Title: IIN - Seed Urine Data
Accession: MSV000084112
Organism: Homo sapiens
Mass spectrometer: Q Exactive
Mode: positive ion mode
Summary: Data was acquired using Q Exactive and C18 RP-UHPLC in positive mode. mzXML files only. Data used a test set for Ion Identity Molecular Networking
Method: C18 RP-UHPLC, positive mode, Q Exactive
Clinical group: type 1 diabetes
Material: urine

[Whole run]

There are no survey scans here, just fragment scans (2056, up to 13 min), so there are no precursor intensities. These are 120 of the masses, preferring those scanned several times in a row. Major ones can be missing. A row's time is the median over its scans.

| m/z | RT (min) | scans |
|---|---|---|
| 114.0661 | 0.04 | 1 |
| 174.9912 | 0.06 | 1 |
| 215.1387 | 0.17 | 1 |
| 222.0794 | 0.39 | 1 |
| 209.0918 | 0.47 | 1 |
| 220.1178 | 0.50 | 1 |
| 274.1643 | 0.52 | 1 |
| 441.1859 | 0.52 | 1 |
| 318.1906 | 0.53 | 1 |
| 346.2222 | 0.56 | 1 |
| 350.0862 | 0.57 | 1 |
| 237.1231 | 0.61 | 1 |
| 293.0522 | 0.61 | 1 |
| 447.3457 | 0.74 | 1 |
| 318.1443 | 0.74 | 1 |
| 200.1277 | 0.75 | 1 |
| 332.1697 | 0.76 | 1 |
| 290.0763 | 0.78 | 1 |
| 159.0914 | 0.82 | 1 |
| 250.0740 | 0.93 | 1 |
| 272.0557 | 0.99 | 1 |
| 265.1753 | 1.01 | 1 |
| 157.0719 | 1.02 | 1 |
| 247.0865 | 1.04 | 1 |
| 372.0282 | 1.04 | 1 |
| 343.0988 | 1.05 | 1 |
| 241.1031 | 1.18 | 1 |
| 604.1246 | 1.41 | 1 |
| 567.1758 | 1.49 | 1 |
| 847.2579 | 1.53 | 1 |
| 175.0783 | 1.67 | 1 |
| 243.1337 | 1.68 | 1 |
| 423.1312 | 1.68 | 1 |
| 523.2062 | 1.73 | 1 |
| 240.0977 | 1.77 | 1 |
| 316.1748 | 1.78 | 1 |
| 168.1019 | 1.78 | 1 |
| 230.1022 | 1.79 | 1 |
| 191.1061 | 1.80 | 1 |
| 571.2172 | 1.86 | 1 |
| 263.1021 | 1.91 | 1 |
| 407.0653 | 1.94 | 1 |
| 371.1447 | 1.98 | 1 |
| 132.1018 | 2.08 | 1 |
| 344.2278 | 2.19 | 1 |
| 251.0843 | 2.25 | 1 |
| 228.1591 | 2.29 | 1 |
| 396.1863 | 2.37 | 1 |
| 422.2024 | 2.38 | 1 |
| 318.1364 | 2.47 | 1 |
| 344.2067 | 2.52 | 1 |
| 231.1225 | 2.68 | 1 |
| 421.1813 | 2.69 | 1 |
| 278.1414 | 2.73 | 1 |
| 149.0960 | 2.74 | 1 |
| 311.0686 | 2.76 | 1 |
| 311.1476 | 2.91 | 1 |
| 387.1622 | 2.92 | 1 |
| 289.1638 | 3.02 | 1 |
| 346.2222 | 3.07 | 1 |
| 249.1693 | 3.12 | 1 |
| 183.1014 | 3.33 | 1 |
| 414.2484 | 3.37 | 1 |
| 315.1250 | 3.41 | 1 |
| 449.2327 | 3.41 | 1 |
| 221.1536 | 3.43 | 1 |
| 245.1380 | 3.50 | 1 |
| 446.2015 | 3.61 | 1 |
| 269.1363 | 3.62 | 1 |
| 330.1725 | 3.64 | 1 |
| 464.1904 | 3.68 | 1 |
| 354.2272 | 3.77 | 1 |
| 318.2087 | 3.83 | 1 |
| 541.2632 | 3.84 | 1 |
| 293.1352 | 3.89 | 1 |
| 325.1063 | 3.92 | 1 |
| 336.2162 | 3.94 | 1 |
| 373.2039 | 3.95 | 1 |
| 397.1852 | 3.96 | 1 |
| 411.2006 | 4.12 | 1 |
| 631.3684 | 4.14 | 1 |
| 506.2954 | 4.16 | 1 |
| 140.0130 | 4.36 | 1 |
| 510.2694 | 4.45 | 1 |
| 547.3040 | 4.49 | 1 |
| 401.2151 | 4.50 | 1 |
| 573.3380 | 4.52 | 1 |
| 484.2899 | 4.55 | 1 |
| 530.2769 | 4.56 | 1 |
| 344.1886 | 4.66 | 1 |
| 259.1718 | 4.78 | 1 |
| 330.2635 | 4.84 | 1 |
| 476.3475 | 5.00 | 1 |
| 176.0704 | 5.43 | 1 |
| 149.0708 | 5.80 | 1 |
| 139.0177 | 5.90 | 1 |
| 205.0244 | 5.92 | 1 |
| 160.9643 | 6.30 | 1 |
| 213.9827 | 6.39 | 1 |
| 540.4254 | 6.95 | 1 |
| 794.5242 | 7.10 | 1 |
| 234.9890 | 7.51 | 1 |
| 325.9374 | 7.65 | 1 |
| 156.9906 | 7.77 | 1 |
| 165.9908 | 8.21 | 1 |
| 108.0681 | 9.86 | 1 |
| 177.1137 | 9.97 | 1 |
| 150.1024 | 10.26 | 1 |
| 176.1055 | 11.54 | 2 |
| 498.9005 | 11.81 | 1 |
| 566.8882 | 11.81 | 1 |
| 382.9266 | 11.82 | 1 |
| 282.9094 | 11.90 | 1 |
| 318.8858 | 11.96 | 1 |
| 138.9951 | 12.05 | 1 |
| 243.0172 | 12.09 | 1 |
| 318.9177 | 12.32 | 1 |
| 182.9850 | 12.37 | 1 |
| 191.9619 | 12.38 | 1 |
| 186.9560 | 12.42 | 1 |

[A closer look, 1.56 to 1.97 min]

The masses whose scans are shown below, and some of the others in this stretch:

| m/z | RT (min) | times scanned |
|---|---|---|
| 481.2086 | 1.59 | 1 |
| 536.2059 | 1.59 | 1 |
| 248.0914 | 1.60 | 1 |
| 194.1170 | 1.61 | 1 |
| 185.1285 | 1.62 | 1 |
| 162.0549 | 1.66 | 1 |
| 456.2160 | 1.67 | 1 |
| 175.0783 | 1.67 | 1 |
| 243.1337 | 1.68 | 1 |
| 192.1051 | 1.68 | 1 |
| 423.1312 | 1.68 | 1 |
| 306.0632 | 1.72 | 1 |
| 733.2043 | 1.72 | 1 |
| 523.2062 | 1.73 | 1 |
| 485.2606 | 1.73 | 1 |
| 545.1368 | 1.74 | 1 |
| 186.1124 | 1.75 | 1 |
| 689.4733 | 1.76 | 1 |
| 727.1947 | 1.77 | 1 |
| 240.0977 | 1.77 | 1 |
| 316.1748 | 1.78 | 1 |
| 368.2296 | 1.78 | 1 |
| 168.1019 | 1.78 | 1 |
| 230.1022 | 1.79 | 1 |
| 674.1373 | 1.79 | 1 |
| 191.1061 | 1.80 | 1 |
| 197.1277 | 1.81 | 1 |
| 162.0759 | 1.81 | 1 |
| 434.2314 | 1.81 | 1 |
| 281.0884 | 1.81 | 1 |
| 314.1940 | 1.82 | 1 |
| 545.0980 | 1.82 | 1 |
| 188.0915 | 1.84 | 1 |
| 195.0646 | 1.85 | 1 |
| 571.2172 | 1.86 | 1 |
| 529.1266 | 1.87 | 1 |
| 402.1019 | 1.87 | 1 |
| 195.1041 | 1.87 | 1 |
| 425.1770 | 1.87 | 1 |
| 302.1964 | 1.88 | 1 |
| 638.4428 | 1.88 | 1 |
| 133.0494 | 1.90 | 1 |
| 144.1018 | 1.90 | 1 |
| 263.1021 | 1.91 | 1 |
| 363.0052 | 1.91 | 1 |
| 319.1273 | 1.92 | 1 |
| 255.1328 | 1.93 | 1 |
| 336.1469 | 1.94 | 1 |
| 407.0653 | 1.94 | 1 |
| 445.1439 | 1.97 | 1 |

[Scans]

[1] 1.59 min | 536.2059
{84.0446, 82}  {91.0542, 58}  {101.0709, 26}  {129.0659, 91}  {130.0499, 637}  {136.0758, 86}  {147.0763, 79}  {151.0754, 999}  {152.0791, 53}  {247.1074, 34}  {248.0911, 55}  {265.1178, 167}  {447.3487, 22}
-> Formula candidates: C19H35N3NaO13+, score 0.72. The first would be C19H35N3O13 as [M+Na]+. Under C19H35N3NaO13+: peaks explained: 265.1178 C13H17N2O4+, 248.0911 C13H14NO4+, 151.0754 C9H11O2+, 147.0763 C5H11N2O3+, 136.0758 C8H10NO+, 130.0499 C5H8NO3+, 129.0659 C5H9N2O2+, 91.0542 C7H7+, 84.0446 C4H6NO+. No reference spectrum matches.

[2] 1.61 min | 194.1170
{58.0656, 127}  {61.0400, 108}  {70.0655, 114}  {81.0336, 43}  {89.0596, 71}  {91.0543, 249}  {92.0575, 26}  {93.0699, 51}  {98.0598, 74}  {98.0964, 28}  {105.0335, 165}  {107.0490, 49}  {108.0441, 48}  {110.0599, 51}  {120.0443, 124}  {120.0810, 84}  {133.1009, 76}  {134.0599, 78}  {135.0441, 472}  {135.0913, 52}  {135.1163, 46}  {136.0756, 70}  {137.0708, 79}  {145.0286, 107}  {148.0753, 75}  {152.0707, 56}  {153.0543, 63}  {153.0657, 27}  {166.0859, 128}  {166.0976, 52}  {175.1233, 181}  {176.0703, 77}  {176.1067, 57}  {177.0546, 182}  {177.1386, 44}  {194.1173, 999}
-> Ion formula C11H16NO2+; adduct and structure open.
Annotated peaks:
- 194.1173 = precursor
- 176.1067 = C11H14NO+ loss of H2O
- 166.0859 = C9H12NO2+ loss of C2H4
- 152.0707 = C8H10NO2+ loss of C3H6
- 148.0753 = C9H10NO+ loss of C2H6O
- 136.0756 = C8H10NO+ loss of C3H6O
- 135.1163 = C10H15+ loss of CHNO2
- 135.0441 = C8H7O2+ loss of C3H9N
- 134.0599 = C8H8NO+ loss of C3H8O
- 133.1009 = C10H13+ loss of CH3NO2
- 120.0810 = C8H10N+ loss of C3H6O2
- 120.0443 = C7H6NO+ loss of C4H10O
- 110.0599 = C6H8NO+ loss of C5H8O
- 108.0441 = C6H6NO+ loss of C5H10O
- 107.0490 = C7H7O+ loss of C4H9NO
- 105.0335 = C7H5O+ loss of C4H11NO
- 98.0964 = C6H12N+ loss of C5H4O2
- 98.0598 = C5H8NO+ loss of C6H8O
- 93.0699 = C7H9+ loss of C4H7NO2
- 91.0543 = C7H7+ loss of C4H9NO2
- 81.0336 = C5H5O+ loss of C6H11NO
- 70.0655 = C4H8N+ loss of C7H8O2
- 58.0656 = C3H8N+ loss of C8H8O2

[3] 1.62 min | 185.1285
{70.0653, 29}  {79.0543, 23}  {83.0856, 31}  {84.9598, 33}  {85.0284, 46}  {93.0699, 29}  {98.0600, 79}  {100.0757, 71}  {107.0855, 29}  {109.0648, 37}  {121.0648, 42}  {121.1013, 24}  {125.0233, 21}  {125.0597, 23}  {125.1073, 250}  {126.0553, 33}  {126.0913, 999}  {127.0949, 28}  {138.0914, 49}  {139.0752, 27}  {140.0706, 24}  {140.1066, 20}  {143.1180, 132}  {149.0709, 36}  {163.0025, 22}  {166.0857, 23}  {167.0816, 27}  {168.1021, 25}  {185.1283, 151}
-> Ion formula C9H17N2O2+; adduct and structure open.
Annotated peaks:
- 185.1283 = precursor
- 143.1180 = C7H15N2O+ loss of C2H2O
- 138.0914 = C8H12NO+ loss of CH5NO
- 126.0913 = C7H12NO+ loss of C2H5NO
- 125.1073 = C7H13N2+ loss of C2H4O2
- 121.0648 = C8H9O+
- 100.0757 = C5H10NO+ loss of C4H7NO
- 98.0600 = C5H8NO+ loss of C4H9NO
- 85.0284 = C4H5O2+ loss of C5H12N2

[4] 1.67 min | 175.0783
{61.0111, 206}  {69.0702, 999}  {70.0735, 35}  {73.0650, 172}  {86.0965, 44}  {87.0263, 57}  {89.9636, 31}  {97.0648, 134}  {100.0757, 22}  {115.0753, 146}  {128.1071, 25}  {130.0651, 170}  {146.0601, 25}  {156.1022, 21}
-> Ion formula C8H15O2S+; adduct and structure open.
Annotated peaks:
- 115.0753 = C6H11O2+ loss of C2H4S
- 97.0648 = C6H9O+ loss of C2H6OS
- 87.0263 = C4H7S+ loss of C4H8O2
- 73.0650 = C4H9O+ loss of C4H6OS
- 69.0702 = C5H9+ loss of C3H6O2S
- 61.0111 = C2H5S+ loss of C6H10O2

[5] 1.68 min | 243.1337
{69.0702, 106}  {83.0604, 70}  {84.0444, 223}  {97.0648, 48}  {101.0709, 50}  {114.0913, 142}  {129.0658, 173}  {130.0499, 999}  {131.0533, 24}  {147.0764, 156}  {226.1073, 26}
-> Ion formula C11H19N2O4+; adduct and structure open.
Annotated peaks:
- 147.0764 = C5H11N2O3+ loss of C6H8O
- 130.0499 = C5H8NO3+ loss of C6H11NO
- 129.0658 = C5H9N2O2+ loss of C6H10O2
- 114.0913 = C6H12NO+ loss of C5H7NO3
- 101.0709 = C4H9N2O+ loss of C7H10O3
- 97.0648 = C6H9O+ loss of C5H10N2O3
- 84.0444 = C4H6NO+ loss of C7H13NO3
- 83.0604 = C4H7N2+ loss of C7H12O4
- 69.0702 = C5H9+ loss of C6H10N2O4

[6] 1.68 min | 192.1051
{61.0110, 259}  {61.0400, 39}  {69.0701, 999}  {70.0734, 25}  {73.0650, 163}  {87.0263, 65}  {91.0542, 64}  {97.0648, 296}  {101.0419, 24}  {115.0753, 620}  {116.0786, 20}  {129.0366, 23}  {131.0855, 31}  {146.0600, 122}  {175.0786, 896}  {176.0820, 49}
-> Ion formula C8H18NO2S+; adduct and structure open.
Annotated peaks:
- 175.0786 = C8H15O2S+ loss of NH3
- 115.0753 = C6H11O2+ loss of C2H7NS
- 97.0648 = C6H9O+
- 91.0542 = C7H7+
- 87.0263 = C4H7S+ loss of C4H11NO2
- 73.0650 = C4H9O+ loss of C4H9NOS
- 69.0701 = C5H9+ loss of C3H9NO2S
- 61.0110 = C2H5S+ loss of C6H13NO2

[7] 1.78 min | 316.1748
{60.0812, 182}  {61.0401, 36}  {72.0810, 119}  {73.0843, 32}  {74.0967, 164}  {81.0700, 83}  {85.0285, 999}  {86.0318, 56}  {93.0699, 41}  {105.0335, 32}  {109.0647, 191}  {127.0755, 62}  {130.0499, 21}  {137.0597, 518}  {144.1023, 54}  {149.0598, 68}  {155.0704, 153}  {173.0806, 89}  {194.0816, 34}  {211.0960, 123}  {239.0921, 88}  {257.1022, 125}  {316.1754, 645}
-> [M+H]+ of CAR 8:2;O2, C15H25NO6 (rule-based lipid annotation).
Annotated peaks:
- 316.1754 = precursor
- 257.1022 = C12H17O6+ loss of C3H9N
- 239.0921 = C12H15O5+
- 211.0960 = C11H15O4+ loss of C4H11NO2
- 173.0806 = C8H13O4+ loss of C7H13NO2
- 155.0704 = C8H11O3+ loss of C7H15NO3
- 149.0598 = C9H9O2+
- 144.1023 = C7H14NO2+ loss of C8H12O4
- 137.0597 = C8H9O2+ loss of C7H17NO4
- 127.0755 = C7H11O2+ loss of C8H15NO4
- 109.0647 = C7H9O+
- 93.0699 = C7H9+
- 85.0285 = C4H5O2+
- 81.0700 = C6H9+
- 74.0967 = C4H12N+
- 72.0810 = C4H10N+
- 60.0812 = C3H10N+

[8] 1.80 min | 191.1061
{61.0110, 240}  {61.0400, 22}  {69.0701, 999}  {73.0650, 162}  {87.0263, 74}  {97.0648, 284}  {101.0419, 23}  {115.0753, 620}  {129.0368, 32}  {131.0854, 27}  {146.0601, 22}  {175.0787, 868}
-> C12H15O2+; most likely C12H14O2 as [M+H]+. No structure assigned.
Annotated peaks:
- 115.0753 = C6H11O2+ loss of C6H4
- 97.0648 = C6H9O+ loss of C6H6O
- 73.0650 = C4H9O+ loss of C8H6O
- 69.0701 = C5H9+ loss of C7H6O2

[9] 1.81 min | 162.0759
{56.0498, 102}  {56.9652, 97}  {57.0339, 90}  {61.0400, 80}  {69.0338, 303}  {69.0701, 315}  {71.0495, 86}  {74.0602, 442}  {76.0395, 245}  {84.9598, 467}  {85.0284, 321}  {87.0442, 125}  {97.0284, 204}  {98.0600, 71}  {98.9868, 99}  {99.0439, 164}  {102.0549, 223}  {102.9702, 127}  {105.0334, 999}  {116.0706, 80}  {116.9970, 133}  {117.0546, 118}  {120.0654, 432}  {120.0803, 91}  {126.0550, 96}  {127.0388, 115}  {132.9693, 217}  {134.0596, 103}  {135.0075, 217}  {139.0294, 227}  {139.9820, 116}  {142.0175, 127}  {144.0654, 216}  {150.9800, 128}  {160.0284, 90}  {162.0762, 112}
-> C6H12NO4+; most likely C6H11NO4 as [M+H]+. No structure assigned.
Annotated peaks:
- 162.0762 = precursor
- 144.0654 = C6H10NO3+ loss of H2O
- 127.0388 = C6H7O3+ loss of H2O + NH3
- 126.0550 = C6H8NO2+ loss of 2 H2O
- 120.0654 = C4H10NO3+ loss of C2H2O
- 117.0546 = C5H9O3+ loss of CH3NO
- 116.0706 = C5H10NO2+ loss of CH2O2
- 102.0549 = C4H8NO2+ loss of C2H4O2
- 99.0439 = C5H7O2+ loss of CH5NO2
- 98.0600 = C5H8NO+ loss of CH2O2 + H2O
- 97.0284 = C5H5O2+
- 87.0442 = C4H7O2+ loss of C2H5NO2
- 85.0284 = C4H5O2+ loss of C2H7NO2
- 76.0395 = C2H6NO2+ loss of C4H6O2
- 74.0602 = C3H8NO+ loss of C3H4O3
- 71.0495 = C4H7O+ loss of C2H5NO3
- 69.0701 = C5H9+ loss of CH3NO4
- 69.0338 = C4H5O+ loss of C2H7NO3
- 57.0339 = C3H5O+ loss of C3H7NO3
- 56.0498 = C3H6N+ loss of C3H6O4

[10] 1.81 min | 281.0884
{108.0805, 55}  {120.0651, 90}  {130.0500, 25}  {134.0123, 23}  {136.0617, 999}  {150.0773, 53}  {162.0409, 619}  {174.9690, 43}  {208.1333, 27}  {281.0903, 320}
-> Small ions: 162.0409 C6H4N5O+, 150.0773 C6H8N5+, 136.0617 C5H6N5+, 120.0651 C4H10NO3+, 108.0805 C7H10N+. Commonly read as 136.0617 (protonated adenine), though other structures fit. No confident formula. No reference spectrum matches.

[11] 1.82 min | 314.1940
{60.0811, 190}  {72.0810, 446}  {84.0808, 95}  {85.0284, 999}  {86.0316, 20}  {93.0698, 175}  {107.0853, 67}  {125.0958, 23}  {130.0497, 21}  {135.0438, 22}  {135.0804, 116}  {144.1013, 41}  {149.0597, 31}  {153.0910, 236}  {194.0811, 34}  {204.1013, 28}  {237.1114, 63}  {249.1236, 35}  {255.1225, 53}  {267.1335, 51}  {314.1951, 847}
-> C16H28NO5+; most likely C16H27NO5 as [M+H]+. No structure assigned. Likely class: Fatty Acyls.
Annotated peaks:
- 314.1951 = precursor
- 255.1225 = C13H19O5+ loss of C3H9N
- 237.1114 = C13H17O4+
- 153.0910 = C9H13O2+ loss of C7H15NO3
- 144.1013 = C7H14NO2+ loss of C9H14O3
- 135.0804 = C9H11O+ loss of C7H17NO4
- 107.0853 = C8H11+
- 93.0698 = C7H9+
- 85.0284 = C4H5O2+
- 84.0808 = C5H10N+
- 72.0810 = C4H10N+
- 60.0811 = C3H10N+

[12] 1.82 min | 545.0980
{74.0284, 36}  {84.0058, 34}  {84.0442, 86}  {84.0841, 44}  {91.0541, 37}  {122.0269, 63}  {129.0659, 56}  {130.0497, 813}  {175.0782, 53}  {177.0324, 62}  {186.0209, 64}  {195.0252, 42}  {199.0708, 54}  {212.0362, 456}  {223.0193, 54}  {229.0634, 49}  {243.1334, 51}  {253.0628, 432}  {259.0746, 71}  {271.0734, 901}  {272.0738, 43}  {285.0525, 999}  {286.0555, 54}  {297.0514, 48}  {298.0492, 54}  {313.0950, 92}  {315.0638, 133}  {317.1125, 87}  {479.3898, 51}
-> Small ions: 130.0497 C5H8NO3+, 129.0659 C5H9N2O2+, 84.0442 C4H6NO+. No confident formula. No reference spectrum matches.

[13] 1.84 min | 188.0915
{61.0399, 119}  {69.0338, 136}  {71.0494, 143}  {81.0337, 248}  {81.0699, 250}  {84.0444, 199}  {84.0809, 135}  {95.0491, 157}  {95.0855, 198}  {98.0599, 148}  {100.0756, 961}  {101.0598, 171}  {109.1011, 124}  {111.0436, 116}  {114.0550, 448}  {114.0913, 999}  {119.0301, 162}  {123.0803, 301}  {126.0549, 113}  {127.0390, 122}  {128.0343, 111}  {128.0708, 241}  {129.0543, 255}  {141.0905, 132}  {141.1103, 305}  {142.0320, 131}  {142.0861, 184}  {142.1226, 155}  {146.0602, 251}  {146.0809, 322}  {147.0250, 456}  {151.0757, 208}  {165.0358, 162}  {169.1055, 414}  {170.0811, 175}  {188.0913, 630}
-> C8H14NO4+; most likely C8H13NO4 as [M+H]+. No structure assigned.
Annotated peaks:
- 188.0913 = precursor
- 170.0811 = C8H12NO3+ loss of H2O
- 146.0809 = C6H12NO3+ loss of C2H2O
- 142.0861 = C7H12NO2+ loss of CH2O2
- 129.0543 = C6H9O3+ loss of C2H5NO
- 128.0708 = C6H10NO2+ loss of C2H4O2
- 128.0343 = C5H6NO3+ loss of C3H8O
- 127.0390 = C6H7O3+ loss of C2H7NO
- 126.0549 = C6H8NO2+ loss of C2H6O2
- 114.0913 = C6H12NO+ loss of C2H2O3
- 114.0550 = C5H8NO2+ loss of C3H6O2
- 111.0436 = C6H7O2+ loss of C2H7NO2
- 101.0598 = C5H9O2+ loss of C3H5NO2
- 100.0756 = C5H10NO+ loss of C3H4O3
- 98.0599 = C5H8NO+ loss of C3H6O3
- 95.0855 = C7H11+ loss of CH3NO4
- 95.0491 = C6H7O+ loss of C2H7NO3
- 84.0809 = C5H10N+ loss of C3H4O4
- 84.0444 = C4H6NO+ loss of C4H8O3
- 81.0699 = C6H9+ loss of C2H5NO4
- 81.0337 = C5H5O+ loss of C3H9NO3
- 71.0494 = C4H7O+ loss of C4H7NO3
- 69.0338 = C4H5O+ loss of C4H9NO3

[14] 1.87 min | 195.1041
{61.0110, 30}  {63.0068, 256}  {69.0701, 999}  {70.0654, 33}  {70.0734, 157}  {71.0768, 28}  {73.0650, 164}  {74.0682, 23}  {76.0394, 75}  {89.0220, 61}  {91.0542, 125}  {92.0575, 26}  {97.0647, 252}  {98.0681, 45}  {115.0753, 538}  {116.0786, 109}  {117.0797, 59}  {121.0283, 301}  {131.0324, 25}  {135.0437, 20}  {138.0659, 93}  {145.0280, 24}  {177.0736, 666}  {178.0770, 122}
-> Small ions: 73.0650 C4H9O+. No confident formula. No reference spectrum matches.

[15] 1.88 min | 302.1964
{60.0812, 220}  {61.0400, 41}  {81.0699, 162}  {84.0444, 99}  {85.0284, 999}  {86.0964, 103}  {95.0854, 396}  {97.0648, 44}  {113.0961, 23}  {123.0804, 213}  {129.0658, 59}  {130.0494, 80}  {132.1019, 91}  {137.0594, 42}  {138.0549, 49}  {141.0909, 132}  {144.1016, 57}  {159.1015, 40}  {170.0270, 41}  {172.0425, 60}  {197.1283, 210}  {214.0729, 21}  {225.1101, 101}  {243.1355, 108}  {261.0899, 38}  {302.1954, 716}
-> CAR 8:1;O, C15H27NO5, [M+H]+; acylcarnitine by its class-specific fragments. Only the carbons, unsaturation and extra oxygens of the chain are known.
Annotated peaks:
- 302.1954 = precursor
- 159.1015 = C8H15O3+ loss of C7H13NO2
- 144.1016 = C7H14NO2+ loss of C8H14O3
- 141.0909 = C8H13O2+ loss of C7H15NO3
- 138.0549 = C7H8NO2+
- 137.0594 = C8H9O2+
- 132.1019 = C6H14NO2+ loss of C9H14O3
- 130.0494 = C5H8NO3+ loss of C10H20O2
- 123.0804 = C8H11O+ loss of C7H17NO4
- 97.0648 = C6H9O+
- 95.0854 = C7H11+
- 86.0964 = C5H12N+
- 85.0284 = C4H5O2+
- 84.0444 = C4H6NO+
- 81.0699 = C6H9+
- 60.0812 = C3H10N+

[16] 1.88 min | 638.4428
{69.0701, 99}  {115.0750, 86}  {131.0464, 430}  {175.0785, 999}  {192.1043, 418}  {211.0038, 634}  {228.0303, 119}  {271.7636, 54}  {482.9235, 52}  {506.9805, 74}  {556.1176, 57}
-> Small ions: 115.0750 C6H11O2+, 69.0701 C5H9+. No confident formula. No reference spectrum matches.

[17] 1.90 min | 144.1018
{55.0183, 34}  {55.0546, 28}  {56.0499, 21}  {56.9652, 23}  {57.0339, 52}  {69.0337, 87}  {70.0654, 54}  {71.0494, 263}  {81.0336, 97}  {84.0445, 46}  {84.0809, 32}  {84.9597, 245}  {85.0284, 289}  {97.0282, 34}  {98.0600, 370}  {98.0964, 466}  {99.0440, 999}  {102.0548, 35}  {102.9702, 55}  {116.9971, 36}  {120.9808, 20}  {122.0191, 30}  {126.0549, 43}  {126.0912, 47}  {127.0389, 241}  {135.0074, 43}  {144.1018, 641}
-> Ion formula C7H14NO2+; adduct and structure open.
Annotated peaks:
- 144.1018 = precursor
- 126.0912 = C7H12NO+ loss of H2O
- 99.0440 = C5H7O2+ loss of C2H7N
- 98.0964 = C6H12N+ loss of CH2O2
- 98.0600 = C5H8NO+ loss of C2H6O
- 85.0284 = C4H5O2+ loss of C3H9N
- 84.0445 = C4H6NO+ loss of C3H8O
- 81.0336 = C5H5O+
- 71.0494 = C4H7O+ loss of C3H7NO
- 70.0654 = C4H8N+ loss of C3H6O2
- 69.0337 = C4H5O+ loss of C3H9NO
- 57.0339 = C3H5O+ loss of C4H9NO

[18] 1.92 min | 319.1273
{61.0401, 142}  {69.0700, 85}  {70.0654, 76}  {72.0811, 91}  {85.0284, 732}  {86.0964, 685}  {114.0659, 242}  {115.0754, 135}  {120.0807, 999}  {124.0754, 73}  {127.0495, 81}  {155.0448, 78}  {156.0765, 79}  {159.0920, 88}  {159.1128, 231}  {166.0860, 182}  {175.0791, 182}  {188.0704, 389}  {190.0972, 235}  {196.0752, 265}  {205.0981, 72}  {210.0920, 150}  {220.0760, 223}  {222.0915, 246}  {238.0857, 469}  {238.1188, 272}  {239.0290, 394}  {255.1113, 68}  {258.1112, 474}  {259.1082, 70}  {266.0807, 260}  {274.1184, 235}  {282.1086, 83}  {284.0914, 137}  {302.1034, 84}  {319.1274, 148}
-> Probably not a sample metabolite as such: calcium adduct ion, CaC13H24N2O3Na+.

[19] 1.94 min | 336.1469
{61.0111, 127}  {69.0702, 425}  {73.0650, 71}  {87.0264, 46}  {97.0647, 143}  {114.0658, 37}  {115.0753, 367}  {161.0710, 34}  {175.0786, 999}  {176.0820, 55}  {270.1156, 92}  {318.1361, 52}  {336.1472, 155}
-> Formula candidates: C14H26NO6S+, score 0.59. The first would be C14H25NO6S as [M+H]+. Under C14H26NO6S+: assigned ions: 318.1361 C14H24NO5S+, 270.1156 C13H20NO3S+, 175.0786 C8H15O2S+, 115.0753 C6H11O2+, 97.0647 C6H9O+, 87.0264 C4H7S+, 73.0650 C4H9O+, 69.0702 C5H9+, 61.0111 C2H5S+. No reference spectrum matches.

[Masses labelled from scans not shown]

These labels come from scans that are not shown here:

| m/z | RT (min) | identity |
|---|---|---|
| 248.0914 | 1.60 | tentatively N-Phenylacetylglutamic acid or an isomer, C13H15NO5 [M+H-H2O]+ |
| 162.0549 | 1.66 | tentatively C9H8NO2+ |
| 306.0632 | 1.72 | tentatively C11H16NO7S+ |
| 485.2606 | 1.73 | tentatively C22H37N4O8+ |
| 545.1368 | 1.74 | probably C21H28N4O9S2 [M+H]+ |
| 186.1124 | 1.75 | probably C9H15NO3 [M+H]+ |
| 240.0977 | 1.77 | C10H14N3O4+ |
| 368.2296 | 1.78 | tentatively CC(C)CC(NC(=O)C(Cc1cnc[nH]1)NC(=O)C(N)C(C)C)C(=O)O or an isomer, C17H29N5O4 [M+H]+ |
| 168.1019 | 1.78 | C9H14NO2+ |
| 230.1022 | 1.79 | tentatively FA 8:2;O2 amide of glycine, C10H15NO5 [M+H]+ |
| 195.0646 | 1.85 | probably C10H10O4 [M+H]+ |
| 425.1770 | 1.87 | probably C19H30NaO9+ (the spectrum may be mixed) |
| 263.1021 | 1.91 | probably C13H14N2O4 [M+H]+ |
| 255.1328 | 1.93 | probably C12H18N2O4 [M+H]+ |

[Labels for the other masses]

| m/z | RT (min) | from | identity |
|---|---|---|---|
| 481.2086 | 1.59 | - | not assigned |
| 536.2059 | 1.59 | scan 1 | not assigned |
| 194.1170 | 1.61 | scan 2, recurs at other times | C11H16NO2+ (perhaps background, or a peak's tail) |
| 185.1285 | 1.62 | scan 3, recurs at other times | C9H17N2O2+ (perhaps background, or a peak's tail) |
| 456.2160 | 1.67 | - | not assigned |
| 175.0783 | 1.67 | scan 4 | C8H15O2S+ |
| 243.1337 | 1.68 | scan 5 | C11H19N2O4+ |
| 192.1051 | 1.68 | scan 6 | C8H18NO2S+ |
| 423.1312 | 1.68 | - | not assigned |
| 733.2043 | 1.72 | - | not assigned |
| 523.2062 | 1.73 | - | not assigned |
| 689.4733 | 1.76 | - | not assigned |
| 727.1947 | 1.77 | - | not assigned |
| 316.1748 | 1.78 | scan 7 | CAR 8:2;O2, C15H25NO6 [M+H]+ |
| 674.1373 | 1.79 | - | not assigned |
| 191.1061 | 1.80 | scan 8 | probably C12H14O2 [M+H]+ |
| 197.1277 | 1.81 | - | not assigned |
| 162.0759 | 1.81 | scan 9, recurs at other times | probably C6H11NO4 [M+H]+ (perhaps background, or a peak's tail) |
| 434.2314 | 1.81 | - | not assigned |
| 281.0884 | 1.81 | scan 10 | not assigned |
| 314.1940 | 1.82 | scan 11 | probably C16H27NO5 [M+H]+ |
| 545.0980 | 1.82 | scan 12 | not assigned |
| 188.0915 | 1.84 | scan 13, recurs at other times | probably C8H13NO4 [M+H]+ (perhaps background, or a peak's tail) |
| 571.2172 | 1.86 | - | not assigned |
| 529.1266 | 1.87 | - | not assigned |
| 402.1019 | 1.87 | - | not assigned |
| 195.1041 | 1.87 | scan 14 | not assigned |
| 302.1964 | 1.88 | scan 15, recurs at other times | CAR 8:1;O, C15H27NO5 [M+H]+ (perhaps background, or a peak's tail) |
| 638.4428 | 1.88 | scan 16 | not assigned |
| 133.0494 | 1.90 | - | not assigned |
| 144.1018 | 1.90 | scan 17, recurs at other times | C7H14NO2+ (perhaps background, or a peak's tail) |
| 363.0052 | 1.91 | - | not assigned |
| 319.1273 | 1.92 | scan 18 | probably a calcium adduct ion |
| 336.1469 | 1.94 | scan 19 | not assigned |
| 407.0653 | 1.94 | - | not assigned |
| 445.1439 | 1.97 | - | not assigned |